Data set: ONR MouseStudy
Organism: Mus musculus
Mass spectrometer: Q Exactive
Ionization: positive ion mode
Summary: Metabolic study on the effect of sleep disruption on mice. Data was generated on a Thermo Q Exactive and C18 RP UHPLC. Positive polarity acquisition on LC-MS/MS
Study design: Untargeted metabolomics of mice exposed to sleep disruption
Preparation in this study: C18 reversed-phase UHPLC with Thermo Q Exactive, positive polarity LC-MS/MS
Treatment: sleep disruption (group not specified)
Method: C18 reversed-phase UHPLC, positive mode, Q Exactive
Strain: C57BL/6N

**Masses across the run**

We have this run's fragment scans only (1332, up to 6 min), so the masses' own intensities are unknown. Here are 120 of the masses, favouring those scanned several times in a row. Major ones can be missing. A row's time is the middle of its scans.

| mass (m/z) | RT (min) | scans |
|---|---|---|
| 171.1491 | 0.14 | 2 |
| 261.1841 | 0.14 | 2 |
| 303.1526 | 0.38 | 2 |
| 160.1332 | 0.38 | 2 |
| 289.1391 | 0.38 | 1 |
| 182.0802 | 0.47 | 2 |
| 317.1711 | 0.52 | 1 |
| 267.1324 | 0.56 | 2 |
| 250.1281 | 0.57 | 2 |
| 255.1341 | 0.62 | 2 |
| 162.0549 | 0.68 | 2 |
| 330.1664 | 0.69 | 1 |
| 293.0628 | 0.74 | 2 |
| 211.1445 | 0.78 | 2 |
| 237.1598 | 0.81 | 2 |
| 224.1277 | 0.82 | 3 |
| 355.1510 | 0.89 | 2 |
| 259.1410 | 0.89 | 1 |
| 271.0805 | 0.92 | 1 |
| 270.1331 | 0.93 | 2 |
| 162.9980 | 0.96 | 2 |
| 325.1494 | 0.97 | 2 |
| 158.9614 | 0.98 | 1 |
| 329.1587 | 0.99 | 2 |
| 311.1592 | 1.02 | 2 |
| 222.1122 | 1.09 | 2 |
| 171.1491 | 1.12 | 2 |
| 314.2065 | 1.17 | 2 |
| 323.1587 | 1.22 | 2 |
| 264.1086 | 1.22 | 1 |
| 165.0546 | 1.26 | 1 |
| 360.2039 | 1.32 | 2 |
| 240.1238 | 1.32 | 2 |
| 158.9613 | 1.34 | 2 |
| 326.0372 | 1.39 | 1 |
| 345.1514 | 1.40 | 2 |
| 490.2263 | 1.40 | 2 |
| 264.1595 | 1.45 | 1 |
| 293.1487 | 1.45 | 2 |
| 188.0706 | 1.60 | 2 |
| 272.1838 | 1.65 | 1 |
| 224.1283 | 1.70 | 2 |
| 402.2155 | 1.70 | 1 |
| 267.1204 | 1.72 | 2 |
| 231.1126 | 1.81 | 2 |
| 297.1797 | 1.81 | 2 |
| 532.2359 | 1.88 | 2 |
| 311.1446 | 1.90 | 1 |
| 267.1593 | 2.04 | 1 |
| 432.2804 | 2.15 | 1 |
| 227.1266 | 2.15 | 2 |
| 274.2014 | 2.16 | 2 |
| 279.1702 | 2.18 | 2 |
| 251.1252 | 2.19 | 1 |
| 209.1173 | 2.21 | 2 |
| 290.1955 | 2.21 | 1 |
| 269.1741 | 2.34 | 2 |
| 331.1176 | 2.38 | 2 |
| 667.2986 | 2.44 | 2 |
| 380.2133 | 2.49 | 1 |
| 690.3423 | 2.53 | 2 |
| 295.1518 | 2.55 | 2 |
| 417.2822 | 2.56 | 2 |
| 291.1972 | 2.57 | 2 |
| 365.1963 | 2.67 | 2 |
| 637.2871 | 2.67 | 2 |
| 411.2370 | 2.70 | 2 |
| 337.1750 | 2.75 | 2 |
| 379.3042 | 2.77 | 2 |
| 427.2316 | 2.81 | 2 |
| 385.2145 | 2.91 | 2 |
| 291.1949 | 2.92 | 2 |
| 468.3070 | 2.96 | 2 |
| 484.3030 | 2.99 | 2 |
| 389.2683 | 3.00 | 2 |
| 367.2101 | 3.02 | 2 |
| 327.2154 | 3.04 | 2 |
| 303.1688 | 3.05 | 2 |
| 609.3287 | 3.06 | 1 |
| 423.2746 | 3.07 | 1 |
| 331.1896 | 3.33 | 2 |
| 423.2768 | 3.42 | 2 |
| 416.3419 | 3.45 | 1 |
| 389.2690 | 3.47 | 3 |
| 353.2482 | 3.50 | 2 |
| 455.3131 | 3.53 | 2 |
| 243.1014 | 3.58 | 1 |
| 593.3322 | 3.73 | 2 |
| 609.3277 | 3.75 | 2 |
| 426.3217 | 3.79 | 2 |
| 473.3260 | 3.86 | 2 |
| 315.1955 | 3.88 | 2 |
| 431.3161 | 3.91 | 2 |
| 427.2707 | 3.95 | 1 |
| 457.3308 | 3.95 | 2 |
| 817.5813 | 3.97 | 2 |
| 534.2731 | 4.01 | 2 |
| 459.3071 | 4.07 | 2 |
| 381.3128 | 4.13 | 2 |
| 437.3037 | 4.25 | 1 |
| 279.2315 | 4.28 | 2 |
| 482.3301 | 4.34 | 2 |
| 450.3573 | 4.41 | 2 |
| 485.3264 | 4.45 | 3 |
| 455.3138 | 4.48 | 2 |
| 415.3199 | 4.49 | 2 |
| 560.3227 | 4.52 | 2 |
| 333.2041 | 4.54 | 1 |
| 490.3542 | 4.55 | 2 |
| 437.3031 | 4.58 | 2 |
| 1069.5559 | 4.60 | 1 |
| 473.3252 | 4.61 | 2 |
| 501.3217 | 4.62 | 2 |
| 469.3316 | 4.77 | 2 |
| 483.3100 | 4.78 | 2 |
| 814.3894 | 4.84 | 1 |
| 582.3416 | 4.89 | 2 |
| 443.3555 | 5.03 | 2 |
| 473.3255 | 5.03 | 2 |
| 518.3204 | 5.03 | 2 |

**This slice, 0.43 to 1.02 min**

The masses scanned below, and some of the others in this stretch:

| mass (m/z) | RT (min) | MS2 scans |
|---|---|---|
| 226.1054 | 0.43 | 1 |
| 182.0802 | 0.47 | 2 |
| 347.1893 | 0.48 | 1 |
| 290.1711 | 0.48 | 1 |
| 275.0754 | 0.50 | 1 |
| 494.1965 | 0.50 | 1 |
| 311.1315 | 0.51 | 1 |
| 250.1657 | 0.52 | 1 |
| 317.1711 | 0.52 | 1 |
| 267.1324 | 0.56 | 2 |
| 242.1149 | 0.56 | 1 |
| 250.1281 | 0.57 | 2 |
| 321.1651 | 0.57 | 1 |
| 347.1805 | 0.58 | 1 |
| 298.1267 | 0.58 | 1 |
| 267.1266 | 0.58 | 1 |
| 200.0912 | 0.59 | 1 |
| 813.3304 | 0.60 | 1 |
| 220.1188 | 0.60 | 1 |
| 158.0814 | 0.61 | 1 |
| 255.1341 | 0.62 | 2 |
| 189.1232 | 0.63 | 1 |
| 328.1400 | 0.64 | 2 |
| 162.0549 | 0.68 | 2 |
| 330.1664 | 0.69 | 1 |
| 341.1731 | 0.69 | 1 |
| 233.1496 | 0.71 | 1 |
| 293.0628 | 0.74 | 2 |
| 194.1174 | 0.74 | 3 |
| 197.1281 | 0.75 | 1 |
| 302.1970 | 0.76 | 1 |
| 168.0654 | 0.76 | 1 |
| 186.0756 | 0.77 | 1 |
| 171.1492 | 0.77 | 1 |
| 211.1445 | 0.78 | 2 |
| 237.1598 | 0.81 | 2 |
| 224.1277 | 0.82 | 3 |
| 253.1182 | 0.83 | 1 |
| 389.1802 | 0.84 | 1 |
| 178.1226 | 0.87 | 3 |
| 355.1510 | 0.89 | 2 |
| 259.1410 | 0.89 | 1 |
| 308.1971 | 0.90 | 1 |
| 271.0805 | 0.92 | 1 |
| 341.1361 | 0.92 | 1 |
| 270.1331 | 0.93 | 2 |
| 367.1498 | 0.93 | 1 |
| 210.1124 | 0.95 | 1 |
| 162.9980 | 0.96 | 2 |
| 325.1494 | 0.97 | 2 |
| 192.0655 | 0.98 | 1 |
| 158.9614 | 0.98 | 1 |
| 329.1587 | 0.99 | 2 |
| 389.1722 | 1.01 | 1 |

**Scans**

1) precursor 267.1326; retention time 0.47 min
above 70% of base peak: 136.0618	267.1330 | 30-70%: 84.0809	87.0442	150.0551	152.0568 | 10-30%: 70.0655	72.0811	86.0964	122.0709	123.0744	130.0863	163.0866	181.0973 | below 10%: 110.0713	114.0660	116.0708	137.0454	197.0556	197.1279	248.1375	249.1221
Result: Best ion formula, uncertain: C13H19N2O4+.

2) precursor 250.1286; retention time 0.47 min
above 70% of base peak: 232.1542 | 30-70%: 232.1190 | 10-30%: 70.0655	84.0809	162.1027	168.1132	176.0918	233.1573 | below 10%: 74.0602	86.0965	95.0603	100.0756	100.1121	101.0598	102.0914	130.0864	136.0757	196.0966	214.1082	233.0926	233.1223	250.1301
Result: Best ion formula, uncertain: C10H20NO6+. A better scan would help confirm this. Much of the strong signal is not assigned to this ion.

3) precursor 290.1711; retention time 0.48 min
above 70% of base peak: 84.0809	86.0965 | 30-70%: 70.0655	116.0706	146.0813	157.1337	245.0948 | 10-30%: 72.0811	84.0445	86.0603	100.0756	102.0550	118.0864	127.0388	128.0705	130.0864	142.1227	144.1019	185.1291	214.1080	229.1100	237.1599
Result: Best ion formula, uncertain: C12H24N3O5+.
Peak assignments: 70.0655 C4H8N+; 72.0811 C4H10N+; 84.0445 C4H6NO+; 84.0809 C5H10N+; 86.0603 C4H8NO+; 86.0965 C5H12N+; 100.0756 C5H10NO+; 102.0550 C4H8NO2+; 116.0706 C5H10NO2+; 118.0864 C5H12NO2+; 127.0388 C6H7O3+; 128.0705 C6H10NO2+; 130.0864 C6H12NO2+; 142.1227 C8H16NO+; 144.1019 C7H14NO2+; 146.0813 C6H12NO3+; 157.1337 C8H17N2O+; 185.1291 C9H17N2O2+; 214.1080 C10H16NO4+
Possible structures for C12H23N3O5 [M+H]+ (probability): Ile-Ala-Ser, CCC(C)C(N)C(=O)NC(C)C(=O)NC(CO)C(=O)O (0.06); Leu-Ala-Ser, CC(C)CC(N)C(=O)NC(C)C(=O)NC(CO)C(=O)O (0.04); none of these (0.90)

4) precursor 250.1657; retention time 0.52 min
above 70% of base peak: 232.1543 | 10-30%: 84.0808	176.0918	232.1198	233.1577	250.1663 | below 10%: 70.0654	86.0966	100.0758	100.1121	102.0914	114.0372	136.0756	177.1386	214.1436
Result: Likely formula C11H23NO5 ([M+H]+, ion C11H24NO5+). Likely class: Organooxygen compounds.
Peak assignments: 70.0654 C4H8N+; 84.0808 C5H10N+; 86.0966 C5H12N+; 100.0758 C5H10NO+; 100.1121 C6H14N+; 102.0914 C5H12NO+; 136.0756 C8H10NO+; 176.0918 C7H14NO4+; 214.1436 C11H20NO3+; 232.1543 C11H22NO4+; 250.1663 precursor
Possible structures for C11H23NO5 [M+H]+ (probability): 3-[butyl(methyl)amino]-6-(hydroxymethyl)oxane-2,4,5-triol, CCCCN(C)C1C(O)OC(CO)C(O)C1O (0.24); 3,4,5,6-tetrahydroxy-2-(pentylamino)hexanal, CCCCCNC(C=O)C(O)C(O)C(O)CO (0.11); CCC(C)N(C)C1C(O)OC(CO)C(O)C1O (0.04); none of these (0.61)

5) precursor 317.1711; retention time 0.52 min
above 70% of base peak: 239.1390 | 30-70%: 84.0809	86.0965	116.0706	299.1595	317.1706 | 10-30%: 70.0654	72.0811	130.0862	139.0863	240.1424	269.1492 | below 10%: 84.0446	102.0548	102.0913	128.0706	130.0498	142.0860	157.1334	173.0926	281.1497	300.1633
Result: Likely formula C14H24N2O6 ([M+H]+, ion C14H25N2O6+).
Peak assignments: 70.0654 C4H8N+; 72.0811 C4H10N+; 84.0446 C4H6NO+; 84.0809 C5H10N+; 86.0965 C5H12N+; 102.0548 C4H8NO2+; 102.0913 C5H12NO+; 116.0706 C5H10NO2+; 128.0706 C6H10NO2+; 130.0498 C5H8NO3+; 130.0862 C6H12NO2+; 139.0863 C7H11N2O+; 142.0860 C7H12NO2+; 157.1334 C8H17N2O+; 173.0926 C7H13N2O3+; 239.1390 C12H19N2O3+; 269.1492 C13H21N2O4+; 281.1497 C14H21N2O4+; 299.1595 C14H23N2O5+; 317.1706 precursor
Possible structures for C14H24N2O6 [M+H]+ (probability): CCCNC(CC(=O)O)C(=O)NC(CC(=O)O)C(=O)C(C)C (0.14); CC(C)CC(NC(=O)C(=O)NC(CC(C)C)C(=O)O)C(=O)O (0.12); CC(C)NC(CC(=O)O)C(=O)NC(CC(=O)O)C(=O)C(C)C (0.03); none of these (0.71)

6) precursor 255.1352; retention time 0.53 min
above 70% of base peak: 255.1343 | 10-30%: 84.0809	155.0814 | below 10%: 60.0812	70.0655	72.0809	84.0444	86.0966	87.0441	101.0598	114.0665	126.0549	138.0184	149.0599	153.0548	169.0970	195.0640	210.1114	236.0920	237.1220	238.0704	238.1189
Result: Best ion formula, uncertain: C12H19N2O4+. This ion alone may not settle the call.
Peak assignments: 60.0812 C3H10N+; 70.0655 C4H8N+; 72.0809 C4H10N+; 84.0444 C4H6NO+; 84.0809 C5H10N+; 86.0966 C5H12N+; 87.0441 C4H7O2+; 101.0598 C5H9O2+; 126.0549 C6H8NO2+; 138.0184 C6H4NO3+; 149.0599 C9H9O2+; 153.0548 C8H9O3+; 155.0814 C7H11N2O2+; 169.0970 C8H13N2O2+; 195.0640 C10H11O4+; 210.1114 C11H16NO3+; 237.1220 C12H17N2O3+; 255.1343 precursor

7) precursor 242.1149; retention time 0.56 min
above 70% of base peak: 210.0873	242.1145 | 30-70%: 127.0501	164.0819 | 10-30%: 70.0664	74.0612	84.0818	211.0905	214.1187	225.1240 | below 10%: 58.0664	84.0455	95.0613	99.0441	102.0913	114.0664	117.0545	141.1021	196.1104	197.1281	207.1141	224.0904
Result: Likely formula C10H15N3O4 ([M+H]+, ion C10H16N3O4+).
Peak assignments: 84.0818 C5H10N+; 95.0613 C5H7N2+; 99.0441 C5H7O2+; 102.0913 C5H12NO+; 114.0664 C4H8N3O+; 117.0545 C5H9O3+; 127.0501 C5H7N2O2+; 141.1021 C7H13N2O+; 164.0819 C8H10N3O+; 210.0873 C9H12N3O3+; 214.1187 C9H16N3O3+; 242.1145 precursor
Possible structures for C10H15N3O4 [M+H]+ (probability): COCCC(=O)NC(Cc1cnc[nH]1)C(=O)O (0.34); 2-imino-3-methylene-5-(carboxy-threoninyl)pyrrolidine, C=C1CC(C(=O)NC(C(=O)O)C(C)O)NC1=N (0.04); none of these (0.62)

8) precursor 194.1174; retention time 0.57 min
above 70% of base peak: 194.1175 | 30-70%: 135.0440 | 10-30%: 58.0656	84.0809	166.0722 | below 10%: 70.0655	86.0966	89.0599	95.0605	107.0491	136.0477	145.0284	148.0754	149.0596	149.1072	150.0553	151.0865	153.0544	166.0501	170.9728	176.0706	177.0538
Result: Likely formula C11H15NO2 ([M+H]+, ion C11H16NO2+).
Peak assignments: 58.0656 C3H8N+; 70.0655 C4H8N+; 84.0809 C5H10N+; 86.0966 C5H12N+; 107.0491 C7H7O+; 135.0440 C8H7O2+; 148.0754 C9H10NO+; 149.0596 C9H9O2+; 150.0553 C8H8NO2+; 194.1175 precursor
Possible structures for C11H15NO2 [M+H]+ (probability): Butyl 4-aminobenzoate, CCCCOC(=O)c1ccc(N)cc1 (0.07); CNC(C)Cc1cccc(C(=O)O)c1 (in silico) (0.04); none of these (0.89)

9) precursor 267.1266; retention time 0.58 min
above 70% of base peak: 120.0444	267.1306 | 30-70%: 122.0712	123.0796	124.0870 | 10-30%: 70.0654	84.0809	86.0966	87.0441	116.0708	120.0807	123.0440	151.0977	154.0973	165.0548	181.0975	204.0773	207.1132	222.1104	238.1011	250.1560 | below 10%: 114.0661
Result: Small ions: 120.0807 C8H10N+, 87.0441 C4H7O2+, 86.0966 C5H12N+, 84.0809 C5H10N+, 70.0654 C4H8N+.

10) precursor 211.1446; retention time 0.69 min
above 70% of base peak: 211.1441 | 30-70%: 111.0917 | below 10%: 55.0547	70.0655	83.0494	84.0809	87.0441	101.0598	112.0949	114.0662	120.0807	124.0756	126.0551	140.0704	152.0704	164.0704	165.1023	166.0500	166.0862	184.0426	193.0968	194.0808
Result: Best ion formula, uncertain: C11H19N2O2+.
Peak assignments: 55.0547 C4H7+; 70.0655 C4H8N+; 83.0494 C5H7O+; 84.0809 C5H10N+; 87.0441 C4H7O2+; 101.0598 C5H9O2+; 111.0917 C6H11N2+; 120.0807 C8H10N+; 124.0756 C7H10NO+; 126.0551 C6H8NO2+; 140.0704 C7H10NO2+; 152.0704 C8H10NO2+; 165.1023 C9H13N2O+; 166.0862 C9H12NO2+; 211.1441 precursor

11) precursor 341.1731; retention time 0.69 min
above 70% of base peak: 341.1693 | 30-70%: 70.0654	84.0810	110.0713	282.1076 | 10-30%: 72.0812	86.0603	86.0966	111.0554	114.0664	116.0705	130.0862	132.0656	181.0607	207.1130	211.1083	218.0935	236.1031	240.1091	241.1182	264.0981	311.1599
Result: Small ions: 132.0656 C5H10NO3+, 116.0705 C5H10NO2+, 111.0554 C5H7N2O+, 86.0966 C5H12N+, 86.0603 C4H8NO+, 84.0810 C5H10N+, 72.0812 C4H10N+, 70.0654 C4H8N+.

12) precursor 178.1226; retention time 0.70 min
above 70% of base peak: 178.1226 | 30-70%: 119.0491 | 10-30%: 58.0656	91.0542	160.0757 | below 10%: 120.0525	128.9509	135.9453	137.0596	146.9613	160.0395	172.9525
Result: Composition C11H16NO+; not identified further. A better scan would help confirm this.
Peak assignments: 58.0656 C3H8N+; 91.0542 C7H7+; 119.0491 C8H7O+; 178.1226 precursor
Possible structures for C11H16NO [M]+ (probability): (2-formylphenyl)methyl-trimethylazanium, C[N+](C)(C)Cc1ccccc1C=O (0.36); trimethyl(phenacyl)azanium, C[N+](C)(C)CC(=O)c1ccccc1 (0.21); none of these (0.43)

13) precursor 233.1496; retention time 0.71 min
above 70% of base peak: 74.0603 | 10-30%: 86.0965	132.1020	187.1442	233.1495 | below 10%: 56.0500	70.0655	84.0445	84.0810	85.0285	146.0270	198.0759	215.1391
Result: Likely formula C10H20N2O4 ([M+H]+, ion C10H21N2O4+). Likely class: Carboxylic acids and derivatives.
Peak assignments: 56.0500 C3H6N+; 70.0655 C4H8N+; 74.0603 C3H8NO+; 84.0445 C4H6NO+; 84.0810 C5H10N+; 85.0285 C4H5O2+; 86.0965 C5H12N+; 132.1020 C6H14NO2+; 187.1442 C9H19N2O2+; 215.1391 C10H19N2O3+; 233.1495 precursor

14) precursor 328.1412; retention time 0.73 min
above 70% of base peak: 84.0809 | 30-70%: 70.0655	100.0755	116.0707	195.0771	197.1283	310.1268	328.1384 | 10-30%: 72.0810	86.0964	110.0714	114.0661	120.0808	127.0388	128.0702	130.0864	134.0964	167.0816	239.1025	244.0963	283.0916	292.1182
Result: Likely formula C15H21NO7 ([M+H]+, ion C15H22NO7+).
Peak assignments: 70.0655 C4H8N+; 72.0810 C4H10N+; 84.0809 C5H10N+; 86.0964 C5H12N+; 100.0755 C5H10NO+; 116.0707 C5H10NO2+; 120.0808 C8H10N+; 127.0388 C6H7O3+; 128.0702 C6H10NO2+; 130.0864 C6H12NO2+; 134.0964 C9H12N+; 244.0963 C14H14NO3+; 292.1182 C15H18NO5+; 310.1268 C15H20NO6+; 328.1384 precursor

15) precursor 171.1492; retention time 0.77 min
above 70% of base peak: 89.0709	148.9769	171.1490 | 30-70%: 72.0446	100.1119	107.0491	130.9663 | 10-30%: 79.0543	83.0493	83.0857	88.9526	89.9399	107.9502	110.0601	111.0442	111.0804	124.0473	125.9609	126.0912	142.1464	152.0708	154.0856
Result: Likely formula C9H18N2O ([M+H]+, ion C9H19N2O+).

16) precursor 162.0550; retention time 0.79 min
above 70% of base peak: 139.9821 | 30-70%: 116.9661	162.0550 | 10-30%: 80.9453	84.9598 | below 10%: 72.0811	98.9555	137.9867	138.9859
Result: Best ion formula, uncertain: C9H8NO2+. This spectrum alone may not be enough to confirm it. Much of the strong signal is not assigned to this ion.

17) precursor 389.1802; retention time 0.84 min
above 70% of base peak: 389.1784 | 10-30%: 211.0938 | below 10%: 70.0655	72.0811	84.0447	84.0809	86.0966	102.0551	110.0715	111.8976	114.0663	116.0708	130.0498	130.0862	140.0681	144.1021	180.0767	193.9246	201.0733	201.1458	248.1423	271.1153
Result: Small ions: 130.0498 C5H8NO3+, 116.0708 C5H10NO2+, 102.0551 C4H8NO2+, 86.0966 C5H12N+, 84.0809 C5H10N+, 84.0447 C4H6NO+, 72.0811 C4H10N+, 70.0655 C4H8N+.

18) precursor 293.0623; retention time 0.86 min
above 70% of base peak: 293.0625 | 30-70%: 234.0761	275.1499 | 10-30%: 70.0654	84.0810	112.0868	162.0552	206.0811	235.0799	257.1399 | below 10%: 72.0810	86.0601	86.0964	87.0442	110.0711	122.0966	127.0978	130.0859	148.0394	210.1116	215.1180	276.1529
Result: Small ions: 86.0964 C5H12N+, 86.0601 C4H8NO+, 84.0810 C5H10N+, 72.0810 C4H10N+, 70.0654 C4H8N+.

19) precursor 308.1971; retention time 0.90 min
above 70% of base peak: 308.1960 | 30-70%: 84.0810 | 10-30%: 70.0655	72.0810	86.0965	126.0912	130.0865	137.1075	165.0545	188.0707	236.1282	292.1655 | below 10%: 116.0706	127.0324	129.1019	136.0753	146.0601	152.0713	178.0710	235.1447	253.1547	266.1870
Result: Best ion formula, uncertain: C16H26N3O3+.
Peak assignments: 70.0655 C4H8N+; 72.0810 C4H10N+; 84.0810 C5H10N+; 86.0965 C5H12N+; 116.0706 C5H10NO2+; 126.0912 C7H12NO+; 129.1019 C6H13N2O+; 130.0865 C6H12NO2+; 136.0753 C8H10NO+; 137.1075 C8H13N2+; 146.0601 C9H8NO+; 152.0713 C8H10NO2+; 165.0545 C9H9O3+; 235.1447 C13H19N2O2+; 236.1282 C13H18NO3+; 253.1547 C13H21N2O3+; 266.1870 C14H24N3O2+; 292.1655 C15H22N3O3+; 308.1960 precursor

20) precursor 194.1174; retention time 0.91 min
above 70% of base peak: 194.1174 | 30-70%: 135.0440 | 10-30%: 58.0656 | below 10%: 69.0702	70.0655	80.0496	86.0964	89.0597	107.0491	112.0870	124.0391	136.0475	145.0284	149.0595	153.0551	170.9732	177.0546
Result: Likely formula C11H15NO2 ([M+H]+, ion C11H16NO2+).
Peak assignments: 58.0656 C3H8N+; 69.0702 C5H9+; 70.0655 C4H8N+; 80.0496 C5H6N+; 86.0964 C5H12N+; 107.0491 C7H7O+; 124.0391 C6H6NO2+; 135.0440 C8H7O2+; 149.0595 C9H9O2+; 194.1174 precursor

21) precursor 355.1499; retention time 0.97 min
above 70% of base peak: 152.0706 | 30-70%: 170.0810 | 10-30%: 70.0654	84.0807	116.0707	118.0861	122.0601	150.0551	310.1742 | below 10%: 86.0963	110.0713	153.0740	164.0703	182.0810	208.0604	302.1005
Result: Likely formula C16H22N2O7 ([M+H]+, ion C16H23N2O7+).
Peak assignments: 70.0654 C4H8N+; 84.0807 C5H10N+; 86.0963 C5H12N+; 116.0707 C5H10NO2+; 118.0861 C5H12NO2+; 122.0601 C7H8NO+; 150.0551 C8H8NO2+; 152.0706 C8H10NO2+; 164.0703 C9H10NO2+; 170.0810 C8H12NO3+; 182.0810 C9H12NO3+; 208.0604 C10H10NO4+; 302.1005 C16H16NO5+

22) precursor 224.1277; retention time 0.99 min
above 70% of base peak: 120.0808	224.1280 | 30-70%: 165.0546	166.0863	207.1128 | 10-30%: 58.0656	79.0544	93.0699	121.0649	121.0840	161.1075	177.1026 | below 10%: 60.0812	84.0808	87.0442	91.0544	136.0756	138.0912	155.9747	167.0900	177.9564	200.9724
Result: Composition C12H18NO3+; not identified further. A better scan would help confirm this.
Peak assignments: 58.0656 C3H8N+; 60.0812 C3H10N+; 79.0544 C6H7+; 84.0808 C5H10N+; 87.0442 C4H7O2+; 91.0544 C7H7+; 93.0699 C7H9+; 120.0808 C8H10N+; 121.0649 C8H9O+; 136.0756 C8H10NO+; 138.0912 C8H12NO+; 165.0546 C9H9O3+; 166.0863 C9H12NO2+; 224.1280 precursor

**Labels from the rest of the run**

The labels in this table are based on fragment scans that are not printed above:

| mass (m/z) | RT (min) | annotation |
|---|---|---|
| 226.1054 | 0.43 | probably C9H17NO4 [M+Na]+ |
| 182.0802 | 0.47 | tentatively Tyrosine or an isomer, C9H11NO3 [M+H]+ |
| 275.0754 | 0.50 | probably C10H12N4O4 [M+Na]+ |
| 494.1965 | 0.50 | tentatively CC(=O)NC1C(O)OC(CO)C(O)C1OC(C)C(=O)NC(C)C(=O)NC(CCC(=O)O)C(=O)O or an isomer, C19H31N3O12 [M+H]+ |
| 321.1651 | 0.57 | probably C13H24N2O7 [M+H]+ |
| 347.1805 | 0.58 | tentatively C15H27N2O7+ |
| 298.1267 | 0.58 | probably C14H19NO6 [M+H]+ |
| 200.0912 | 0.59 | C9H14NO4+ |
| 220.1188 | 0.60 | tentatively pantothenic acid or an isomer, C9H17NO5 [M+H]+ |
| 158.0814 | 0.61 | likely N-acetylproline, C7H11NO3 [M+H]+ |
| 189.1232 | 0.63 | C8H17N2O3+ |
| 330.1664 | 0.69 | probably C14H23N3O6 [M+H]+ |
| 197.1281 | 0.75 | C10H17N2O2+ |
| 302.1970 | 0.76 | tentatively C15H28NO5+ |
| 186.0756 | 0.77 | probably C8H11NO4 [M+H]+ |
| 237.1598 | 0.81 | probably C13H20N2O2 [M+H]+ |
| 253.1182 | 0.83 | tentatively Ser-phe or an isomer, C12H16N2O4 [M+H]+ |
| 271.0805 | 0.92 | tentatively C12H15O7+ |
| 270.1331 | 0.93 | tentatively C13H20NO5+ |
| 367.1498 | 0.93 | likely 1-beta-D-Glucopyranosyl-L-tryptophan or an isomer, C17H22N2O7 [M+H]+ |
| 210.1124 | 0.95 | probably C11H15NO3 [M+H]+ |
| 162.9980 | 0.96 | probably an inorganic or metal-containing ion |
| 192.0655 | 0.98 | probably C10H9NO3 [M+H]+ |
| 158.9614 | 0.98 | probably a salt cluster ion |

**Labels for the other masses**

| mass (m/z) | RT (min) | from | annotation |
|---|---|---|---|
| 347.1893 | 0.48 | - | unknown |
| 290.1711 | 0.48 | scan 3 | tentatively C12H24N3O5+ |
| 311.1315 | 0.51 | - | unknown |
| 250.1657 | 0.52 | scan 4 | probably C11H23NO5 [M+H]+ |
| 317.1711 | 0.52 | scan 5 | probably C14H24N2O6 [M+H]+ |
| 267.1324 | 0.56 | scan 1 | tentatively C13H19N2O4+ |
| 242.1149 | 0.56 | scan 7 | probably C10H15N3O4 [M+H]+ |
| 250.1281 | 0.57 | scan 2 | tentatively C10H20NO6+ (the spectrum may be mixed) |
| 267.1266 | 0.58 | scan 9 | unknown |
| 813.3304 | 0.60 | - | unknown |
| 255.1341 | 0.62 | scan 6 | tentatively C12H19N2O4+ |
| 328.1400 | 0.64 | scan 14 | probably C15H21NO7 [M+H]+ |
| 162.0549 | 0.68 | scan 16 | tentatively C9H8NO2+ (the spectrum may be mixed) |
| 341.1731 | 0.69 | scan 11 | unknown |
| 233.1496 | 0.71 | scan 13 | probably C10H20N2O4 [M+H]+ |
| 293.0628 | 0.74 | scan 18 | unknown |
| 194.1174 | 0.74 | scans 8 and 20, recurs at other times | probably C11H15NO2 [M+H]+ (perhaps background, or a peak's tail) |
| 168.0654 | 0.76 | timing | probably [M+H-H2O]+ of the molecule that gives 186.0756 (C8H11NO4) |
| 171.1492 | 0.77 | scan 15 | probably C9H18N2O [M+H]+ |
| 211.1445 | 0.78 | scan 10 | tentatively C11H19N2O2+ |
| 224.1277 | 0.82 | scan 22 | probably C12H18NO3+ |
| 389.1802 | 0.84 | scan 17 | unknown |
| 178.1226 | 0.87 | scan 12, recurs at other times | probably C11H16NO+ (perhaps background, or a peak's tail) |
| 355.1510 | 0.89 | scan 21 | probably C16H22N2O7 [M+H]+ |
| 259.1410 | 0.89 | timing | probably [M+Na]+ of the molecule that gives 237.1598 (C13H20N2O2) |
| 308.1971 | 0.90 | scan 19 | tentatively C16H26N3O3+ |
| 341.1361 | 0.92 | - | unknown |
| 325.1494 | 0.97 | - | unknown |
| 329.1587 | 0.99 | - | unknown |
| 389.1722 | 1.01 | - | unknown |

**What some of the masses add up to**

- At 0.77 min, 2 masses probably come from one molecule, C8H11NO4: 186.0756 [M+H]+ and 168.0654 [M+H-H2O]+.
- At 0.81 min, 2 masses probably come from one molecule, C13H20N2O2: 237.1598 [M+H]+ and 259.1410 [M+Na]+.